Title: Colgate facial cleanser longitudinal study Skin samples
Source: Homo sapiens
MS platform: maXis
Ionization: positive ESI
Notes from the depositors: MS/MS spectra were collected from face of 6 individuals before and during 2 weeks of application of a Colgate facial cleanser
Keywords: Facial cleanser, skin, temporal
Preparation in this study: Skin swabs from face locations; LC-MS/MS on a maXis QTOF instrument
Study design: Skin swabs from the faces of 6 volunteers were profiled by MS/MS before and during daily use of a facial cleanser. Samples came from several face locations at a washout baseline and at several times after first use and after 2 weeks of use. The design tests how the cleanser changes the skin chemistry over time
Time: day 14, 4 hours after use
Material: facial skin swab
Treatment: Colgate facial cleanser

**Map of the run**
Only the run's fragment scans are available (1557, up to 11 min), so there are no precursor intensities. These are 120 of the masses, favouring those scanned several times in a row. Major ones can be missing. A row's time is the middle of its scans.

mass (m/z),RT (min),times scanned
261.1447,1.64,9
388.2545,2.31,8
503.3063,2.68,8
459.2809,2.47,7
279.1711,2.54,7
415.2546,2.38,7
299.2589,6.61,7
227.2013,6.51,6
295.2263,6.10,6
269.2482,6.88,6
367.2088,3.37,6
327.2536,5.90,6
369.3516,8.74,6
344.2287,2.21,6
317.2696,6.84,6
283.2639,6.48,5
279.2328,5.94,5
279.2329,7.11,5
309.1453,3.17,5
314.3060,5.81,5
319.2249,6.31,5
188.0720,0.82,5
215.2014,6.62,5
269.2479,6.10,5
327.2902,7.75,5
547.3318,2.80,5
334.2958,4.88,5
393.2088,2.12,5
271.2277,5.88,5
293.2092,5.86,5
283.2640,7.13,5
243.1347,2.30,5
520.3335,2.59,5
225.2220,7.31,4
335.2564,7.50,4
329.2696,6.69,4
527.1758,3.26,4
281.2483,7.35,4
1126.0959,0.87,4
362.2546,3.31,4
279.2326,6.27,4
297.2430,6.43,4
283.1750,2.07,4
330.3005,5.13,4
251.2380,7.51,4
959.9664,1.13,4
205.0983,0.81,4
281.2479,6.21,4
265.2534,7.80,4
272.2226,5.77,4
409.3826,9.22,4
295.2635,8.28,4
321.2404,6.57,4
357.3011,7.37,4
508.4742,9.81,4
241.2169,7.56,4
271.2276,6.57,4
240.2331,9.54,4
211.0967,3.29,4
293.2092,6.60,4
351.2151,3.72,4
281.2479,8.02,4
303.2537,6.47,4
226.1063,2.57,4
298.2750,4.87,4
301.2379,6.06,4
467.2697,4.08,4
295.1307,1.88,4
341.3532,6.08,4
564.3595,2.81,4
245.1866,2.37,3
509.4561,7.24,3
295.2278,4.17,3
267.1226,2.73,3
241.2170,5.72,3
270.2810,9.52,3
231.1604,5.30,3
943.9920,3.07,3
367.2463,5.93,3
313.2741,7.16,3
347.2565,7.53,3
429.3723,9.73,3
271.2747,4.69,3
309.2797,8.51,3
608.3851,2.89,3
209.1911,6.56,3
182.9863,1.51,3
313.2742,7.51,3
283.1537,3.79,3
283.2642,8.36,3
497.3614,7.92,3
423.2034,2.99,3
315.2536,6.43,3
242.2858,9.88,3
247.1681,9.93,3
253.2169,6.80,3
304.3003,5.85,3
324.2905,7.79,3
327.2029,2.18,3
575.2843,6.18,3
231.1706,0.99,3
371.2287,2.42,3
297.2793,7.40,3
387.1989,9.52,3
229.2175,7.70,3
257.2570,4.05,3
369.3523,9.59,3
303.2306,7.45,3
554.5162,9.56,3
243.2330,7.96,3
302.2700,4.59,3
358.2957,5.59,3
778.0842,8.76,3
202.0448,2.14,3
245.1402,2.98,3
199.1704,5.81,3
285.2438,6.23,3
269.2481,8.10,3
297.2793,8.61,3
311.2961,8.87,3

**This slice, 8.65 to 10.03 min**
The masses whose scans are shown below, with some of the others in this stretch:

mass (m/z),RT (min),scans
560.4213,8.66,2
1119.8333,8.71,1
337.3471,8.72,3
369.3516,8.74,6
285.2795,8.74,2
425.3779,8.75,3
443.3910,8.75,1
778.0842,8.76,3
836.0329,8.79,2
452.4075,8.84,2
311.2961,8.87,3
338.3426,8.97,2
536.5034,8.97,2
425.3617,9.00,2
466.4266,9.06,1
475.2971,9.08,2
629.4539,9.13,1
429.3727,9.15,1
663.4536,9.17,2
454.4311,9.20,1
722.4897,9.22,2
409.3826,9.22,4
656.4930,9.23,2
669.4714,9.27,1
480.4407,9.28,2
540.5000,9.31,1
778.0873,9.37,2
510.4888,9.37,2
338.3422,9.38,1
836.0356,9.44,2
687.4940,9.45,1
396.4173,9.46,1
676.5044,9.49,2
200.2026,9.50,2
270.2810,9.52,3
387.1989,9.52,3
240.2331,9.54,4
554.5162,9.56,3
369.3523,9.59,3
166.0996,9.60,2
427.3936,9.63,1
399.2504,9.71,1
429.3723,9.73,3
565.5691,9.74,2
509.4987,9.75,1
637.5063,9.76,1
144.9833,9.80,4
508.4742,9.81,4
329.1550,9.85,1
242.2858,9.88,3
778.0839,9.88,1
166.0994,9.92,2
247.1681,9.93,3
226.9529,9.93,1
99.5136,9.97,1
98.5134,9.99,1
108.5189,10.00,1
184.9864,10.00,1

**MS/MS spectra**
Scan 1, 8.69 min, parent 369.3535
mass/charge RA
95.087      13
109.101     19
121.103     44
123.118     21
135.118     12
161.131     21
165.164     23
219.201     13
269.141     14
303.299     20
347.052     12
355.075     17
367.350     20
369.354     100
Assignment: Best ion formula, uncertain: C27H45+. This scan alone may not settle the call.

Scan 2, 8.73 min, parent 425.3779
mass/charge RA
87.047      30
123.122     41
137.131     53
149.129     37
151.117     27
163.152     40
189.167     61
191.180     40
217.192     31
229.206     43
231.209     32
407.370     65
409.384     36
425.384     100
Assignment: Mass differences fit H2O to 407.370. Fragment formulas: 407.370 C30H47+, 191.180 C14H23+. Ion formula C30H49O+; adduct and structure open. Some main peaks are unassigned, so the spectrum may be mixed.

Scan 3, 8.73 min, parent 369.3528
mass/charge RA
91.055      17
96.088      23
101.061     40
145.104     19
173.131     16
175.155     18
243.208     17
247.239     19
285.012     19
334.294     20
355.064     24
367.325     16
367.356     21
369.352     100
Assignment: Best ion formula, uncertain: C27H45+. This scan alone may not settle the call.

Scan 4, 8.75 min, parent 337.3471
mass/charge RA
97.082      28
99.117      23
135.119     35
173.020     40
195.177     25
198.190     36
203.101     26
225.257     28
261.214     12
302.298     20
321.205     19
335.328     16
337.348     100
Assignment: Best ion formula, uncertain: C23H45O+. Another ion of the same compound would help confirm this.

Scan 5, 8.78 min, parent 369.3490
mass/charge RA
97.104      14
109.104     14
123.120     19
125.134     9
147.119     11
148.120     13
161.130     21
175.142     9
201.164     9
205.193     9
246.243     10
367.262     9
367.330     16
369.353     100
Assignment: Best ion formula, uncertain: C27H45+. This scan alone may not settle the call.

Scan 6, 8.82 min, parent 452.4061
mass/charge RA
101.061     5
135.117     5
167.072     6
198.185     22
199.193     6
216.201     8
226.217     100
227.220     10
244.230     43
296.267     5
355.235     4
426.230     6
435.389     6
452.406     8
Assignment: Fragments: 244.230 C14H30NO2+, 226.217 C14H28NO+, 198.185 C12H24NO+, 167.072 C9H11O3+. Best ion formula, uncertain: C28H54NO3+.

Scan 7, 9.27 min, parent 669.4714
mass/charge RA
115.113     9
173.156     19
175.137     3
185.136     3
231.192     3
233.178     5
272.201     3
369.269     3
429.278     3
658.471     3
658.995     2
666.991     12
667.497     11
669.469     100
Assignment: Small ions: 173.156 C10H21O2+, 115.113 C7H15O+. Formula: undetermined. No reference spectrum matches.

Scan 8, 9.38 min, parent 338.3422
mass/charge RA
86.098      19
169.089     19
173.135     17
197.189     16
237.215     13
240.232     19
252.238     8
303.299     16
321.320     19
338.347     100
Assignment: Mass differences fit NH3 to 321.320. Ion formula C22H44NO+; adduct and structure open. This scan alone may not settle the call.

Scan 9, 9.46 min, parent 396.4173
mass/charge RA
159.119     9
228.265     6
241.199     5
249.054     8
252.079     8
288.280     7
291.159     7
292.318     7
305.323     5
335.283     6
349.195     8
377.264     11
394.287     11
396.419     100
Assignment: Best ion formula, uncertain: C26H54NO+. This scan alone may not settle the call.

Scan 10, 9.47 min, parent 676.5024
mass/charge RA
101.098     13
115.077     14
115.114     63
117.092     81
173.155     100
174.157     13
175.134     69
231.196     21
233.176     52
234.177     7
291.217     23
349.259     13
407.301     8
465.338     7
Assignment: Small ions: 117.092 C6H13O2+, 115.114 C7H15O+, 115.077 C6H11O2+, 101.098 C6H13O+. Formula: undetermined. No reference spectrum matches.

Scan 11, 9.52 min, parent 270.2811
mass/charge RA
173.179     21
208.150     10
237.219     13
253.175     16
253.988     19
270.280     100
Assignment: Best ion formula, uncertain: C17H36NO+. This scan alone may not settle the call.

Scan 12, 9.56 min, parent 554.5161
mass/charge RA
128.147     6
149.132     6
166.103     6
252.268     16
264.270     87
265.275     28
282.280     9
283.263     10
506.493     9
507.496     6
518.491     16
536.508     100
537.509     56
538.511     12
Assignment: Mass differences fit H2O to 536.508. Likely formula C34H67NO4 ([M+H]+, ion C34H68NO4+). This scan alone may not settle the call.

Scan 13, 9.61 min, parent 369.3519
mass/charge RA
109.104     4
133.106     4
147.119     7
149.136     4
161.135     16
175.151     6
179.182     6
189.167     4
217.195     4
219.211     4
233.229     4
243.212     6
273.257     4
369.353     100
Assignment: Assigned product ions: 243.212 C18H27+, 179.182 C13H23+. Ion formula C27H45+; adduct and structure open.

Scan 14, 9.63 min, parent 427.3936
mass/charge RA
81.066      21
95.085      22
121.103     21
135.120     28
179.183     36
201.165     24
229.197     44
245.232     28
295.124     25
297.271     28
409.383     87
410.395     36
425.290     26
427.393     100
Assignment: Assigned product ions: 409.383 C30H49+, 229.197 C17H25+. Ion formula C30H51O+; adduct and structure open.

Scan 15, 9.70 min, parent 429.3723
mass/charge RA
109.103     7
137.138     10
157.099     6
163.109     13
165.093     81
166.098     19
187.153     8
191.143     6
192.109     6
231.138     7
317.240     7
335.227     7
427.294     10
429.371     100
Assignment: Small ions: 109.103 C8H13+. Tentative formulas, best first: C29H49O2+, score 0.33. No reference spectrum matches.

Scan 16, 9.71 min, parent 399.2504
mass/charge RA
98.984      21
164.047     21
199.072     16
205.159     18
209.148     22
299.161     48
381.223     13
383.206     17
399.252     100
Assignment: Peaks explained: 299.161 C12H28O6P+, 205.159 C14H21O+, 98.984 H4O4P+. Likely formula C18H39O7P ([M+H]+, ion C18H40O7P+).
Candidates for C18H39O7P [M+H]+, with the chance of each: Tri(butoxyethyl)phosphate, CCCCOC(C)OP(=O)(OC(C)OCCCC)OC(C)OCCCC: 0.51; tris[1-(2-methylpropoxy)ethyl] phosphate, CC(C)COC(C)OP(=O)(OC(C)OCC(C)C)OC(C)OCC(C)C: 0.09; something else: 0.40

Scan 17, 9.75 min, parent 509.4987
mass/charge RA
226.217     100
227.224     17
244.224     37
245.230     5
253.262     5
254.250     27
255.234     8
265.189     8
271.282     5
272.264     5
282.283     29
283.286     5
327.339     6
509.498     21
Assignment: Best ion formula, uncertain: C32H65N2O2+. This scan alone may not settle the call.

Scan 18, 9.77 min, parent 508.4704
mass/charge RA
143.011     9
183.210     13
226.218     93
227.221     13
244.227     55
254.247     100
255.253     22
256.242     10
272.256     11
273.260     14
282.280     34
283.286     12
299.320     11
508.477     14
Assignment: Best ion formula, uncertain: C32H62NO3+. This scan alone may not settle the call.

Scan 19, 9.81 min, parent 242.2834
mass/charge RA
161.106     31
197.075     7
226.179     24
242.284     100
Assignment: Ion formula C16H36N+; adduct and structure open.

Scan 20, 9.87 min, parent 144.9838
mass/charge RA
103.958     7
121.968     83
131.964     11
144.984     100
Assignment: Best ion formula, uncertain: C5H2N2NaS+. This scan alone may not settle the call.

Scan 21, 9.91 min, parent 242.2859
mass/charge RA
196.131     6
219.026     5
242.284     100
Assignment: Ion formula C16H36N+; adduct and structure open. This scan alone may not settle the call.

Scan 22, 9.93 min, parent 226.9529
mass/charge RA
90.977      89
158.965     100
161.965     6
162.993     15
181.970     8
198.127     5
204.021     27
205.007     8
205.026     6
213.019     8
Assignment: Reads as salt cluster ion. This scan alone may not settle the call.

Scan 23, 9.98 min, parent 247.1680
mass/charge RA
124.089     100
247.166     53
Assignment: Ion formula C12H19N6+; adduct and structure open. This scan alone may not settle the call.

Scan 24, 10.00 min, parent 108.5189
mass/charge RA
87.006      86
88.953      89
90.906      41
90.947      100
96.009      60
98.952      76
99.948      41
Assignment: Reads as inorganic or metal-containing ion. This scan alone may not settle the call.

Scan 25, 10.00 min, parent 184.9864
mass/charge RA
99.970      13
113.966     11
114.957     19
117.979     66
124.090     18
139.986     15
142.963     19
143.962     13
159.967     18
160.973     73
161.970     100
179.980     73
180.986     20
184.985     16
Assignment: Reads as inorganic or metal-containing ion.

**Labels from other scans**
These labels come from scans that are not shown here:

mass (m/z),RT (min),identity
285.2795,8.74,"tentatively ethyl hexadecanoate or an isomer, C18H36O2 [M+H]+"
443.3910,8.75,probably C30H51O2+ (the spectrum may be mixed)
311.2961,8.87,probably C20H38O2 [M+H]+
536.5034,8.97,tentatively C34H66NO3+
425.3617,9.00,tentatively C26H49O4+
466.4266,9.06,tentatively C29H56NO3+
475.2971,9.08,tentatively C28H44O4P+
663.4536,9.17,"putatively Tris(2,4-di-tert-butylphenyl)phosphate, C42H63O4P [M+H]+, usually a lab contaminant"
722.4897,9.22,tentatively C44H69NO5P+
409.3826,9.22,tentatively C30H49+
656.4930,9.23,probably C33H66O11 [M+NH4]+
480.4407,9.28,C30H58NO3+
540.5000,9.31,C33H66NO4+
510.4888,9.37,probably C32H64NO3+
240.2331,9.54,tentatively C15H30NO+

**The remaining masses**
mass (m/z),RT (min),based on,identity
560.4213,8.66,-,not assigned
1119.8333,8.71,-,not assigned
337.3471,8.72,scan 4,tentatively C23H45O+
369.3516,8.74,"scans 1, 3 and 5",tentatively C27H45+
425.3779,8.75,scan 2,probably C30H49O+ (the spectrum may be mixed)
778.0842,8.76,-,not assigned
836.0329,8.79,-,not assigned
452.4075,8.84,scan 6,tentatively C28H54NO3+
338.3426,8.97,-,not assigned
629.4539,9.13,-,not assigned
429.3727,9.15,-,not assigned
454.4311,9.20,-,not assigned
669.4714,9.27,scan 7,not assigned
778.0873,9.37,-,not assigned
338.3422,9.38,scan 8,probably C22H44NO+
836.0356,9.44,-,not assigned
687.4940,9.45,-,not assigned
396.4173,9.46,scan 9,tentatively C26H54NO+
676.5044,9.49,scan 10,not assigned
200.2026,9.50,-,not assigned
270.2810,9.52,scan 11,tentatively C17H36NO+
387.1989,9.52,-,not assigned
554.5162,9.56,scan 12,probably C34H67NO4 [M+H]+
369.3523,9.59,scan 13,probably C27H45+
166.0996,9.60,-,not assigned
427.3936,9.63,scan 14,probably C30H51O+
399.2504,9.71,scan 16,probably C18H39O7P [M+H]+
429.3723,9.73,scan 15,not assigned
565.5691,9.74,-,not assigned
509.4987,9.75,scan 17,tentatively C32H65N2O2+
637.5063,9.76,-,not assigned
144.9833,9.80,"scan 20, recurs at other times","tentatively C5H2N2NaS+ (perhaps background, or a peak's tail)"
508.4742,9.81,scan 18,tentatively C32H62NO3+
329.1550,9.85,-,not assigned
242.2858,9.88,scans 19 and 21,probably C16H36N+
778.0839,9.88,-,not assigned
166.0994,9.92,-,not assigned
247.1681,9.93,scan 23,probably C12H19N6+
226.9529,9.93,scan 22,probably a salt cluster ion
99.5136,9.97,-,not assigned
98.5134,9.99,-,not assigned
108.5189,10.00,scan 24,probably an inorganic or metal-containing ion
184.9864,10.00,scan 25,probably an inorganic or metal-containing ion